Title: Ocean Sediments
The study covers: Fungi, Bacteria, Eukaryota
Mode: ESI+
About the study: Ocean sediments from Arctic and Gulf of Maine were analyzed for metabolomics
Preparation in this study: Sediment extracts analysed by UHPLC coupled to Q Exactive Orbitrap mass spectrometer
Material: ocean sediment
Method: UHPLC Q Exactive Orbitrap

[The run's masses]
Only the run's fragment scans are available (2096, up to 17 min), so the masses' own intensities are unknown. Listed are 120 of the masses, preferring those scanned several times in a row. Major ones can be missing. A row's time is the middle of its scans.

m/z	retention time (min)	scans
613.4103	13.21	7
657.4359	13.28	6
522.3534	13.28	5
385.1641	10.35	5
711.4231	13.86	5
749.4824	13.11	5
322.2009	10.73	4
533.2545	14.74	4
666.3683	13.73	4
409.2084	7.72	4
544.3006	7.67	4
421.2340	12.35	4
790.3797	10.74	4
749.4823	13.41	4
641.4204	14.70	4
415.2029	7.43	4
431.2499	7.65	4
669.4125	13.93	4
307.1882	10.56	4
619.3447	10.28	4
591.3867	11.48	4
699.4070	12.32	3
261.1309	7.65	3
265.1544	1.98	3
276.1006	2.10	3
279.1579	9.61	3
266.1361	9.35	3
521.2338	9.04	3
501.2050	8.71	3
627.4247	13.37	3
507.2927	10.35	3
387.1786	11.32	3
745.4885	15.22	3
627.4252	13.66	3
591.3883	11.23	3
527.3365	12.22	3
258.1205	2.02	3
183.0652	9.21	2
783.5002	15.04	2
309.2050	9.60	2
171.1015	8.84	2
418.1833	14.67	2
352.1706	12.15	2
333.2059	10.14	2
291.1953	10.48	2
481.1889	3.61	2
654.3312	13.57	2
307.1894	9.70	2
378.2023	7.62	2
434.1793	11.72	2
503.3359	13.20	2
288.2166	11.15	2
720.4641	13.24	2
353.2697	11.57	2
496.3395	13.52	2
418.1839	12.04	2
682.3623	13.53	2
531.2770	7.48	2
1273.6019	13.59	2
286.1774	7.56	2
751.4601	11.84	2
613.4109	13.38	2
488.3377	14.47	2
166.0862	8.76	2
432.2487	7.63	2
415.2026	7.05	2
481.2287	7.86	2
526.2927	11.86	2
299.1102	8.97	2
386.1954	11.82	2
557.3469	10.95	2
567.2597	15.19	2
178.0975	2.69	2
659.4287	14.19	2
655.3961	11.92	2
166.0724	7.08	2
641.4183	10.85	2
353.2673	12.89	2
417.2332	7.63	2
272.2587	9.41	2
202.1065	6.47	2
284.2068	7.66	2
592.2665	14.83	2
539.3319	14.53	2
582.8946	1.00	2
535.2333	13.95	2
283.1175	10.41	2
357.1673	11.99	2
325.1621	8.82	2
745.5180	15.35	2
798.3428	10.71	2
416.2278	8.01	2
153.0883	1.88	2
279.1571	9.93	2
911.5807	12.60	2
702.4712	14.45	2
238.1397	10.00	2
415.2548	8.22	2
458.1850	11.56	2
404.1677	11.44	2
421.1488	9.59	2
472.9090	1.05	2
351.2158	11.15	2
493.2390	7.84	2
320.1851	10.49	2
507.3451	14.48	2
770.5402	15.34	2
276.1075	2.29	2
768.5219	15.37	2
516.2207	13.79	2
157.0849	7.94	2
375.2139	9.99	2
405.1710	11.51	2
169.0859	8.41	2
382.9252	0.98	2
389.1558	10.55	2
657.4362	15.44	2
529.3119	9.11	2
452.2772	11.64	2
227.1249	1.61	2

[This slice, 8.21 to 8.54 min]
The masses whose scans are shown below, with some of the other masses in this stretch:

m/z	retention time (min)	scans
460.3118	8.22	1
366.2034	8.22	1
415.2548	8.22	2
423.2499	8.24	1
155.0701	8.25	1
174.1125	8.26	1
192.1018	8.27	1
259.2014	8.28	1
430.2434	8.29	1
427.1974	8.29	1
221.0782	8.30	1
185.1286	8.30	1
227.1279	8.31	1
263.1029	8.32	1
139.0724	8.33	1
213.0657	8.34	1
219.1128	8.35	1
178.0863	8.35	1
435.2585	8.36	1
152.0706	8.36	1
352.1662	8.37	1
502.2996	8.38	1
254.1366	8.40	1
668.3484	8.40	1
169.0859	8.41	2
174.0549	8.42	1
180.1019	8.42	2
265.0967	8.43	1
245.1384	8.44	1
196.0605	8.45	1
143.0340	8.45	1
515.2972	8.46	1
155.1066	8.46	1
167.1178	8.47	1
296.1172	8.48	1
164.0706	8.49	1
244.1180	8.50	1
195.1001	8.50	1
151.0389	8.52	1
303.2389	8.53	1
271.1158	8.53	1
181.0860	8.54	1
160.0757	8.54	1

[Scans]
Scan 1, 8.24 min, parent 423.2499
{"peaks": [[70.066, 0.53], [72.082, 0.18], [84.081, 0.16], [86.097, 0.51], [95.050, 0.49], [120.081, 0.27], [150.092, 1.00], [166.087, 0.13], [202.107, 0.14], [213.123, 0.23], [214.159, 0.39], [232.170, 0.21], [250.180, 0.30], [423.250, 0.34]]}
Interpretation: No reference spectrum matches. No formula scored well. Small ions: 166.087 C9H12NO2+, 150.092 C9H12NO+, 120.081 C8H10N+, 95.050 C6H7O+, 86.097 C5H12N+, 84.081 C5H10N+. Commonly read as 120.081 (phenylalanine immonium), 86.097 (leucine or isoleucine immonium), 84.081 (lysine or pipecolate immonium), though other structures fit.

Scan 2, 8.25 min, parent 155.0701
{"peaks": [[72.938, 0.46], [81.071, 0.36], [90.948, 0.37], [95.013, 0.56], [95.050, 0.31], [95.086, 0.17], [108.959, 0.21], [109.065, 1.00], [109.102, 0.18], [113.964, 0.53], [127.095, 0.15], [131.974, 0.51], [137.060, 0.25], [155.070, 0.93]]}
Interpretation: The ion is C8H11O3+. (p = 0.97).
Assigned peaks: 155.070 precursor | 137.060 C8H9O2+ | 109.065 C7H9O+ | 95.050 C6H7O+ | 95.013 C5H3O2+ | 81.071 C6H9+

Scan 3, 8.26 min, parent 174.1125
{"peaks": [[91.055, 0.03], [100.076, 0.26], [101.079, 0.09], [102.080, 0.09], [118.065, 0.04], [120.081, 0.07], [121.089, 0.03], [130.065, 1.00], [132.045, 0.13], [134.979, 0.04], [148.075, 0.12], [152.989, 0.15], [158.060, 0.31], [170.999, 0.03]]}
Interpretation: Likely formula C8H15NO3 ([M+H]+, ion C8H16NO3+). Much of the strong signal is not assigned to this ion.

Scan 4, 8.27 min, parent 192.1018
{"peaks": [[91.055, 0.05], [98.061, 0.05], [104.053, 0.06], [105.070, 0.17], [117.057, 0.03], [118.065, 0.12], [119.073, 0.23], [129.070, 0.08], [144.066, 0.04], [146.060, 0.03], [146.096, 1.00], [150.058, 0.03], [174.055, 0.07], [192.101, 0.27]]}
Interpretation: [M+H-H2O]+ of C11H15NO3; a weak lead is 2-[(2-hydroxy-2-phenylethyl)amino]propanoic acid, CC(NCC(O)c1ccccc1)C(=O)O or something close to it. (p = 0.57).
Assigned peaks: 192.101 precursor | 146.096 C10H12N+ | 129.070 C10H9+ | 119.073 C8H9N+• | 118.065 C8H8N+ | 105.070 C8H9+ | 98.061 C5H8NO+ | 91.055 C7H7+
Candidates, with the chance of each: 0.36 2-[(2-hydroxy-2-phenylethyl)amino]propanoic acid, CC(NCC(O)c1ccccc1)C(=O)O as [M+H-H2O]+ | 0.04 2-[[(E)-2-phenylethenyl]amino]propanoic acid, CC(NC=Cc1ccccc1)C(=O)O as [M+H]+ | 0.60 none of these

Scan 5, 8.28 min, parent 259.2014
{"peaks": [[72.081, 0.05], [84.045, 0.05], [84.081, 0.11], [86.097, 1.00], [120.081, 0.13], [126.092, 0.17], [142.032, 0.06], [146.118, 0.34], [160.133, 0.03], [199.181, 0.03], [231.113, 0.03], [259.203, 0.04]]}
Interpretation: [M+H]+ of C13H26N2O3; a weak lead is Leu-leu-ome, COC(=O)C(CC(C)C)NC(=O)C(N)CC(C)C or something close to it. (p = 0.50). Likely class: Carboxylic acids and derivatives.
Assigned peaks: 259.203 precursor | 146.118 C7H16NO2+ | 126.092 C7H12NO+ | 120.081 C8H10N+ | 86.097 C5H12N+ | 84.081 C5H10N+ | 84.045 C4H6NO+ | 72.081 C4H10N+

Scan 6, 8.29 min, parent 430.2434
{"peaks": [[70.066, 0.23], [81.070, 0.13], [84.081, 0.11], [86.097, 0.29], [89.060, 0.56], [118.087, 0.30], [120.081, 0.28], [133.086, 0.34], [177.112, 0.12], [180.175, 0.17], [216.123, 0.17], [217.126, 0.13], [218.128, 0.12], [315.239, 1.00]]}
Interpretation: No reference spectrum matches. No formula scored well. Small ions: 133.086 C6H13O3+, 120.081 C8H10N+, 118.087 C5H12NO2+, 89.060 C4H9O2+, 86.097 C5H12N+, 84.081 C5H10N+, 81.070 C6H9+. Commonly read as 133.086 (polyethylene glycol unit), 120.081 (phenylalanine immonium), 89.060 (polyethylene glycol unit), though other structures fit.

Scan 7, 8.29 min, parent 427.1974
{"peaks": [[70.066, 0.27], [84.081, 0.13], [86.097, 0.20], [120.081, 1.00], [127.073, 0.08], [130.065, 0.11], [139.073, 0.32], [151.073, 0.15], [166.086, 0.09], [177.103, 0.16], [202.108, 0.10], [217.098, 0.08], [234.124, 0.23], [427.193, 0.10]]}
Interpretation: [M+H]+ of C22H26N4O5; a weak lead is Asn-Phe-Phe, NC(=O)CC(N)C(=O)NC(Cc1ccccc1)C(=O)NC(Cc1ccccc1)C(=O)O or something close to it. (p = 0.65).
Assigned peaks: 427.193 precursor | 234.124 C12H16N3O2+ | 217.098 C12H13N2O2+ | 202.108 C9H16NO4+ | 177.103 C10H13N2O+ | 166.086 C9H12NO2+ | 130.065 C9H8N+ | 120.081 C8H10N+ | 86.097 C5H12N+ | 84.081 C5H10N+ | 70.066 C4H8N+

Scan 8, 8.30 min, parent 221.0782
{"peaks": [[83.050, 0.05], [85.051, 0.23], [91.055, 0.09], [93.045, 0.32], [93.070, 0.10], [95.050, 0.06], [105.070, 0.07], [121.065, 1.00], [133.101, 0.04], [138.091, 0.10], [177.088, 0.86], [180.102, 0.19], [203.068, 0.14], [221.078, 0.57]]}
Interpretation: The ion is C10H14NaO4+. This ion alone may not settle the call. (p = 0.95).
Assigned peaks: 221.078 precursor | 203.068 C10H12NaO3+ | 177.088 C9H14NaO2+ | 121.065 C8H9O+ | 105.070 C8H9+ | 93.070 C7H9+ | 91.055 C7H7+ | 83.050 C5H7O+

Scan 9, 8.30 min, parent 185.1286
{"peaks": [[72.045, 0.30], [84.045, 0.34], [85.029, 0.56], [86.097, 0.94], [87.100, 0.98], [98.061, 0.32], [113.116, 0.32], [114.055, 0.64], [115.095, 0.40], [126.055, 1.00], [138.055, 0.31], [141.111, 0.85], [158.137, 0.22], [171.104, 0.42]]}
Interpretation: Likely formula C9H16N2O2 ([M+H]+, ion C9H17N2O2+). (p = 0.80).
Assigned peaks: 126.055 C6H8NO2+ | 114.055 C5H8NO2+ | 98.061 C5H8NO+ | 86.097 C5H12N+ | 85.029 C4H5O2+ | 84.045 C4H6NO+ | 72.045 C3H6NO+

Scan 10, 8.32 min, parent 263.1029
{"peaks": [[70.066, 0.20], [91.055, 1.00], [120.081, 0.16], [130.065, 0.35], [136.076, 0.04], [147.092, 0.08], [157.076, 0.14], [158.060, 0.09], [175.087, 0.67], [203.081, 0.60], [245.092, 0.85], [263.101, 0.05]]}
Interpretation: [M+H]+ of C13H14N2O4; a weak lead is O=C(O)CC1NC(=O)C(Cc2ccccc2)NC1=O or something close to it. (p = 0.64). Likely class: Carboxylic acids and derivatives.
Assigned peaks: 263.101 precursor | 245.092 C13H13N2O3+ | 203.081 C11H11N2O2+ | 175.087 C10H11N2O+ | 158.060 C10H8NO+ | 157.076 C10H9N2+ | 147.092 C9H11N2+ | 130.065 C9H8N+ | 120.081 C8H10N+ | 91.055 C7H7+ | 70.066 C4H8N+

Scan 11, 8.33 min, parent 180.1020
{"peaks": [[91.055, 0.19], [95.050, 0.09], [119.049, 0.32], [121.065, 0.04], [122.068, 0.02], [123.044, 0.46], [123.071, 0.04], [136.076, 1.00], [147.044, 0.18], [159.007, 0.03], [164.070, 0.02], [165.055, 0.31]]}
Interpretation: The ion is C10H14NO2+. (p = 1.00).
Assigned peaks: 136.076 C8H10NO+ | 123.044 C7H7O2+ | 119.049 C8H7O+ | 95.050 C6H7O+ | 91.055 C7H7+

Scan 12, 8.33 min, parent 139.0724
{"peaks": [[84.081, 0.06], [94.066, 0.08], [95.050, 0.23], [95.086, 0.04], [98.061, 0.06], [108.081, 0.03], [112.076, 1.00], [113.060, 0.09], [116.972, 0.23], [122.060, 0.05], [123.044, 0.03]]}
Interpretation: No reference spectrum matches. No formula scored well.

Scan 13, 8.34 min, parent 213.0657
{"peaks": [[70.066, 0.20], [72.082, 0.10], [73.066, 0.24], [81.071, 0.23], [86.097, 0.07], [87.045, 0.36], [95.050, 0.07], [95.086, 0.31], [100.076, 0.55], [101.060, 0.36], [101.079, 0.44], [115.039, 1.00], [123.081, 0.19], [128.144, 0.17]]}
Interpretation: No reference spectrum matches. No formula scored well. Small ions: 101.060 C5H9O2+, 100.076 C5H10NO+, 95.050 C6H7O+, 87.045 C4H7O2+, 81.071 C6H9+.

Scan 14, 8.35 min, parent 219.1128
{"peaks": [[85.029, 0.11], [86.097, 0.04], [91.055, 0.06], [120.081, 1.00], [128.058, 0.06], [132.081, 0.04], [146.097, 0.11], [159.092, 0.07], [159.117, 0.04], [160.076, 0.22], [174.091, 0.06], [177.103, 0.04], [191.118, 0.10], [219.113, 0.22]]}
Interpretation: Likely formula C12H14N2O2 ([M+H]+, ion C12H15N2O2+). (p = 0.91). Likely class: Carboxylic acids and derivatives.
Assigned peaks: 219.113 precursor | 191.118 C11H15N2O+ | 177.103 C10H13N2O+ | 174.091 C11H12NO+ | 160.076 C10H10NO+ | 159.092 C10H11N2+ | 146.097 C10H12N+ | 132.081 C9H10N+ | 120.081 C8H10N+ | 91.055 C7H7+ | 85.029 C4H5O2+
Candidates for C12H14N2O2 [M+H]+, with the chance of each: 0.45 Cyclo(L-Phe-Ala), CC1NC(=O)C(Cc2ccccc2)NC1=O | 0.55 none of these

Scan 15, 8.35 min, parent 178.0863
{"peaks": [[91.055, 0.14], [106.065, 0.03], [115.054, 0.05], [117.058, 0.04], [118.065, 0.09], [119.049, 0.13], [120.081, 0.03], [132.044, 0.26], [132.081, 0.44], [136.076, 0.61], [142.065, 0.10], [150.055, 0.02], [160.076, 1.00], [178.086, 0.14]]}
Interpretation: Likely formula C10H11NO2 ([M+H]+, ion C10H12NO2+). (p = 0.87).
Assigned peaks: 178.086 precursor | 160.076 C10H10NO+ | 142.065 C10H8N+ | 136.076 C8H10NO+ | 132.081 C9H10N+ | 132.044 C8H6NO+ | 119.049 C8H7O+ | 118.065 C8H8N+ | 115.054 C9H7+ | 91.055 C7H7+
Candidates for C10H11NO2 [M+H]+, with the chance of each: 0.09 3-(2-hydroxyethyl)-1,3-dihydroindol-2-one, O=C1Nc2ccccc2C1CCO | 0.08 3-hydroxy-1,3,4,5-tetrahydro-1-benzazepin-2-one, O=C1Nc2ccccc2CCC1O | 0.04 3a-Hydroxyfuroindoline, OC12CCOC1Nc1ccccc12 | 0.03 CC1c2ccccc2NC(=O)C1O (in silico) | 0.76 none of these

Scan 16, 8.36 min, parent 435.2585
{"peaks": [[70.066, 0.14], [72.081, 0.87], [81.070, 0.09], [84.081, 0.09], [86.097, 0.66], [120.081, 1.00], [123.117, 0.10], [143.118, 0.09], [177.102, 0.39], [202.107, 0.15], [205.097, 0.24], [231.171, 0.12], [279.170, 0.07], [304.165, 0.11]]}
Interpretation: Likely formula C22H34N4O5 ([M+H]+, ion C22H35N4O5+). (p = 0.89). Likely class: Polypeptides.
Assigned peaks: 279.170 C15H23N2O3+ | 231.171 C11H23N2O3+ | 205.097 C11H13N2O2+ | 202.107 C9H16NO4+ | 177.102 C10H13N2O+ | 143.118 C7H15N2O+ | 123.117 C9H15+ | 120.081 C8H10N+ | 86.097 C5H12N+ | 84.081 C5H10N+ | 81.070 C6H9+ | 72.081 C4H10N+ | 70.066 C4H8N+

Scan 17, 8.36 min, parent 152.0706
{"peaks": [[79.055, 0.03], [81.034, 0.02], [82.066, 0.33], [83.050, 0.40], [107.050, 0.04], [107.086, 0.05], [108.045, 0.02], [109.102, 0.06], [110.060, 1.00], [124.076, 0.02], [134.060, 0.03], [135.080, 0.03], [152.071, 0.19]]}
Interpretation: The ion is C8H10NO2+. (p = 1.00).
Assigned peaks: 152.071 precursor | 110.060 C6H8NO+ | 83.050 C5H7O+ | 82.066 C5H8N+

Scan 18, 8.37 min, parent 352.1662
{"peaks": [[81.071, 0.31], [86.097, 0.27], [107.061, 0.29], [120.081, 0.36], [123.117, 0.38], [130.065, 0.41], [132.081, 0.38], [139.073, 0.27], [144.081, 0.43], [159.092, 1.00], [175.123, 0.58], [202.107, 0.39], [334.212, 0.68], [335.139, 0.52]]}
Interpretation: [M+H]+ of C20H21N3O3; a weak lead is Trp-Phe, NC(Cc1c[nH]c2ccccc12)C(=O)NC(Cc1ccccc1)C(=O)O or something close to it. (p = 0.59). Likely class: Carboxylic acids and derivatives.
Assigned peaks: 335.139 C20H19N2O3+ | 175.123 C11H15N2+ | 159.092 C10H11N2+ | 144.081 C10H10N+ | 132.081 C9H10N+ | 130.065 C9H8N+ | 123.117 C9H15+ | 120.081 C8H10N+ | 107.061 C6H7N2+ | 86.097 C5H12N+ | 81.071 C6H9+

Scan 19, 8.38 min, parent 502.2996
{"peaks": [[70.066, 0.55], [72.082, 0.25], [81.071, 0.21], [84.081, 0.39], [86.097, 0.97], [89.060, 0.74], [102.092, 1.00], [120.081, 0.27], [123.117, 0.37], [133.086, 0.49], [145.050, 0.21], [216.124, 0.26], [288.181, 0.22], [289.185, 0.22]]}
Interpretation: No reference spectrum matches. Ranked ion formulas (unconfirmed): C25H44NO9+, score 0.09. Small ions: 145.050 C6H9O4+, 133.086 C6H13O3+, 123.117 C9H15+, 120.081 C8H10N+, 102.092 C5H12NO+, 89.060 C4H9O2+, 86.097 C5H12N+, 84.081 C5H10N+. Commonly read as 133.086 (polyethylene glycol unit), 120.081 (phenylalanine immonium), 89.060 (polyethylene glycol unit), though other structures fit.

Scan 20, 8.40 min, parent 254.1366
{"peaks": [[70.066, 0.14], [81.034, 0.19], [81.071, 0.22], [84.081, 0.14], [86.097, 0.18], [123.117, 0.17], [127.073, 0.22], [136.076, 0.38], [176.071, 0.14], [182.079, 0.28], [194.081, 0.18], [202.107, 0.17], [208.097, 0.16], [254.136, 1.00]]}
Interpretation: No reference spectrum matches. No formula scored well. Small ions: 123.117 C9H15+, 86.097 C5H12N+, 84.081 C5H10N+, 81.071 C6H9+, 70.066 C4H8N+. Commonly read as 86.097 (leucine or isoleucine immonium), 84.081 (lysine or pipecolate immonium), 70.066 (proline immonium), though other structures fit.

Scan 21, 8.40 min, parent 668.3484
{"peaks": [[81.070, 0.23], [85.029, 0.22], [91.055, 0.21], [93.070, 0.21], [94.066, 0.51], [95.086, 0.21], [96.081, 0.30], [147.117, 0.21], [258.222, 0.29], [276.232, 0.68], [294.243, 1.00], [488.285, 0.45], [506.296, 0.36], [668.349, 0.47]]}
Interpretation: Best ion formula, uncertain: C30H54NO15+. (p = 0.61).
Assigned peaks: 668.349 precursor | 506.296 C24H44NO10+ | 488.285 C24H42NO9+ | 294.243 C18H32NO2+ | 276.232 C18H30NO+ | 258.222 C18H28N+ | 147.117 C11H15+ | 96.081 C6H10N+ | 95.086 C7H11+ | 94.066 C6H8N+ | 93.070 C7H9+ | 91.055 C7H7+ | 85.029 C4H5O2+ | 81.070 C6H9+

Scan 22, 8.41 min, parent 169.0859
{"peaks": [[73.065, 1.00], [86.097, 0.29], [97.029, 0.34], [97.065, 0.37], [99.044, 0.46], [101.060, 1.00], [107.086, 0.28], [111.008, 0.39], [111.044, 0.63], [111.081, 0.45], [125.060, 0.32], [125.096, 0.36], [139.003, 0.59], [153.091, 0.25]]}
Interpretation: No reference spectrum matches. No formula scored well. Mass differences fit CO2 to 125.096. Small ions: 125.096 C8H13O+, 125.060 C7H9O2+, 111.081 C7H11O+, 111.044 C6H7O2+, 111.008 C5H3O3+, 107.086 C8H11+, 101.060 C5H9O2+, 99.044 C5H7O2+, 97.065 C6H9O+, 97.029 C5H5O2+.

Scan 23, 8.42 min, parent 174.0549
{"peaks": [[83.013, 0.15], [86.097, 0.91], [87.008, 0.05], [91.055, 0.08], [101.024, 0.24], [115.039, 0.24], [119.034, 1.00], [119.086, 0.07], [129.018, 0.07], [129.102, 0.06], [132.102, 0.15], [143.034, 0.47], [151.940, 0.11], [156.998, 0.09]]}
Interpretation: Best ion formula, uncertain: C10H8NO2+. Much of the strong signal is not assigned to this ion.

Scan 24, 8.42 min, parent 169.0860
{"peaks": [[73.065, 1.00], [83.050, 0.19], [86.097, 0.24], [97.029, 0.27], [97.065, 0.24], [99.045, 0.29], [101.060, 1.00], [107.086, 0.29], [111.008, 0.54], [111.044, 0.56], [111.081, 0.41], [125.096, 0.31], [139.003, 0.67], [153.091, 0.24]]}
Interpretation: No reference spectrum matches. No formula scored well. Mass differences fit CO2 to 125.096. Small ions: 125.096 C8H13O+, 111.081 C7H11O+, 111.044 C6H7O2+, 111.008 C5H3O3+, 107.086 C8H11+, 101.060 C5H9O2+, 99.045 C5H7O2+, 97.065 C6H9O+, 97.029 C5H5O2+, 83.050 C5H7O+, 73.065 C4H9O+.

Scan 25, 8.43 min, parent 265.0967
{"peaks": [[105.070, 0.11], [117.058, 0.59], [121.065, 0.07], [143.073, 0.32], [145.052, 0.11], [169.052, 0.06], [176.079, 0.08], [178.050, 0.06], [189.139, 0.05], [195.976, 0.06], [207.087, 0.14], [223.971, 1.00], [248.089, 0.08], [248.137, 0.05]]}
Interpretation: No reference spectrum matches. No formula scored well. Small ions: 121.065 C8H9O+, 105.070 C8H9+.

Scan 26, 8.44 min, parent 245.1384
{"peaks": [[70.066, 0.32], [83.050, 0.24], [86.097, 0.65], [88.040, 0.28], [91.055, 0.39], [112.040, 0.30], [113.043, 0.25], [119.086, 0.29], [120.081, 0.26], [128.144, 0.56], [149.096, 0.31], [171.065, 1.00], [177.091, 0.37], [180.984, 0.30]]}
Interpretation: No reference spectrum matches. No formula scored well. Small ions: 120.081 C8H10N+, 86.097 C5H12N+, 83.050 C5H7O+. Commonly read as 120.081 (phenylalanine immonium), 86.097 (leucine or isoleucine immonium), though other structures fit.

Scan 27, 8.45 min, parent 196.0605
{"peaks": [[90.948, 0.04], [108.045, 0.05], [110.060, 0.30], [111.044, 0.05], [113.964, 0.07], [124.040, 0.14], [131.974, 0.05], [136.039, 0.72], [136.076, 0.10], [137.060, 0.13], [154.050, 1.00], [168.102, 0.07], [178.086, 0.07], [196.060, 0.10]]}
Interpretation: The ion is C9H10NO4+. (p = 1.00). Likely class: Benzene and substituted derivatives.
Assigned peaks: 196.060 precursor | 154.050 C7H8NO3+ | 137.060 C8H9O2+ | 136.039 C7H6NO2+ | 124.040 C6H6NO2+ | 111.044 C6H7O2+ | 110.060 C6H8NO+ | 108.045 C6H6NO+

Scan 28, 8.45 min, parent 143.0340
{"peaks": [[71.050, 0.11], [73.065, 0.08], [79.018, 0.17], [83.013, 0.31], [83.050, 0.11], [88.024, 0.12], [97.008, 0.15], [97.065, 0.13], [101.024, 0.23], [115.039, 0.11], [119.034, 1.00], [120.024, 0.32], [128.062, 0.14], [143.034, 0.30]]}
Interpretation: The ion is C6H7O4+.

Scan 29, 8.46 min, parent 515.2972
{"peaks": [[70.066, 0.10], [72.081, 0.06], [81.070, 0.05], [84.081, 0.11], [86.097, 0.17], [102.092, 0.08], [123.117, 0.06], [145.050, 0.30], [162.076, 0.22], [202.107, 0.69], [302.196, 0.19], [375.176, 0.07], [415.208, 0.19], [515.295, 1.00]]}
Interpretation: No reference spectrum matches. No formula scored well. Small ions: 145.050 C6H9O4+, 123.117 C9H15+, 102.092 C5H12NO+, 86.097 C5H12N+, 84.081 C5H10N+, 81.070 C6H9+, 72.081 C4H10N+, 70.066 C4H8N+. Commonly read as 86.097 (leucine or isoleucine immonium), 84.081 (lysine or pipecolate immonium), though other structures fit.

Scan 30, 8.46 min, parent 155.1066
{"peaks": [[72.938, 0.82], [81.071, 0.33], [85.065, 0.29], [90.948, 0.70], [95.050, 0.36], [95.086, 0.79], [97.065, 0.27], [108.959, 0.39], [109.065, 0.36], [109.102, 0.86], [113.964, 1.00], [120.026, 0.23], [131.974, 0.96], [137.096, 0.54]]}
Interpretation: Likely formula C9H14O2 ([M+H]+, ion C9H15O2+). (p = 0.82).
Assigned peaks: 137.096 C9H13O+ | 109.102 C8H13+ | 109.065 C7H9O+ | 97.065 C6H9O+ | 95.086 C7H11+ | 95.050 C6H7O+ | 85.065 C5H9O+ | 81.071 C6H9+
Candidates for C9H14O2 [M+H]+, with the chance of each: 0.06 4-Oxo-2-nonenal, CCCCCC(=O)C=CC=O | 0.06 5-pentyl-3H-furan-2-one, CCCCCC1=CCC(=O)O1 | 0.03 2-propan-2-ylcyclohexane-1,4-dione, CC(C)C1CC(=O)CCC1=O | 0.85 none of these

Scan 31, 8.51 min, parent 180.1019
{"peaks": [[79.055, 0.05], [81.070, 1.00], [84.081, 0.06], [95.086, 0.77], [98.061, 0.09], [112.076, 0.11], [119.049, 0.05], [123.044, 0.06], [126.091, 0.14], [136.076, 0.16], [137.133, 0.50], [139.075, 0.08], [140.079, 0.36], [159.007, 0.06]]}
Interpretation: The ion is C10H14NO2+. (p = 0.99).
Assigned peaks: 139.075 C8H11O2+ | 136.076 C8H10NO+ | 126.091 C7H12NO+ | 123.044 C7H7O2+ | 119.049 C8H7O+ | 112.076 C6H10NO+ | 98.061 C5H8NO+ | 95.086 C7H11+ | 84.081 C5H10N+ | 81.070 C6H9+ | 79.055 C6H7+

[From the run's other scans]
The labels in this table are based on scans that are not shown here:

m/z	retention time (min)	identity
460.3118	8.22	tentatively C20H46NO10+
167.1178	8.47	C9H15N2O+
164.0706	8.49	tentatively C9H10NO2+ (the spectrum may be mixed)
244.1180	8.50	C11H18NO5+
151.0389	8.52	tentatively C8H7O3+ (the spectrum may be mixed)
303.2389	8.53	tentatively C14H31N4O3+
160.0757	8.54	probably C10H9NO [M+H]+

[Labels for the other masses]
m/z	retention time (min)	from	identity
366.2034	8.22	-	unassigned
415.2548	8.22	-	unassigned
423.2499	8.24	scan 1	unassigned
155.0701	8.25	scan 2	C8H11O3+
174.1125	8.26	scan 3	probably C8H15NO3 [M+H]+ (the spectrum may be mixed)
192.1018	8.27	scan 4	tentatively 2-[(2-hydroxy-2-phenylethyl)amino]propanoic acid or an isomer, C11H15NO3 [M+H-H2O]+
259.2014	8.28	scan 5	tentatively Leu-leu-ome or an isomer, C13H26N2O3 [M+H]+
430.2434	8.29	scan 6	unassigned
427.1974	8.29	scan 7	tentatively Asn-Phe-Phe or an isomer, C22H26N4O5 [M+H]+
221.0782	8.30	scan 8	probably C10H14NaO4+
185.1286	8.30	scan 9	probably C9H16N2O2 [M+H]+
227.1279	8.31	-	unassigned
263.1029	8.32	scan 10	tentatively O=C(O)CC1NC(=O)C(Cc2ccccc2)NC1=O or an isomer, C13H14N2O4 [M+H]+
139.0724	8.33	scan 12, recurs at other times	unassigned (perhaps background, or a peak's tail)
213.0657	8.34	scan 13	unassigned
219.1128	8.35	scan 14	probably C12H14N2O2 [M+H]+
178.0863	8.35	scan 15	probably C10H11NO2 [M+H]+
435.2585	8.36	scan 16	probably C22H34N4O5 [M+H]+
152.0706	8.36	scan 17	C8H10NO2+
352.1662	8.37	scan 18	tentatively Trp-Phe or an isomer, C20H21N3O3 [M+H]+
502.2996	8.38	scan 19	unassigned
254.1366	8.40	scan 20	unassigned
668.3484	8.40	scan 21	tentatively C30H54NO15+
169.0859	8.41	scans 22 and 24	unassigned
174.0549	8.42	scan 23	tentatively C10H8NO2+ (the spectrum may be mixed)
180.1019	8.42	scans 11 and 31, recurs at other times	C10H14NO2+ (perhaps background, or a peak's tail)
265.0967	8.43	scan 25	unassigned
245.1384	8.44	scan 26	unassigned
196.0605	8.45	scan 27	C9H10NO4+
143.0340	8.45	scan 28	probably C6H7O4+
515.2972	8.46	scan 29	unassigned
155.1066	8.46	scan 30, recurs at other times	probably C9H14O2 [M+H]+ (perhaps background, or a peak's tail)
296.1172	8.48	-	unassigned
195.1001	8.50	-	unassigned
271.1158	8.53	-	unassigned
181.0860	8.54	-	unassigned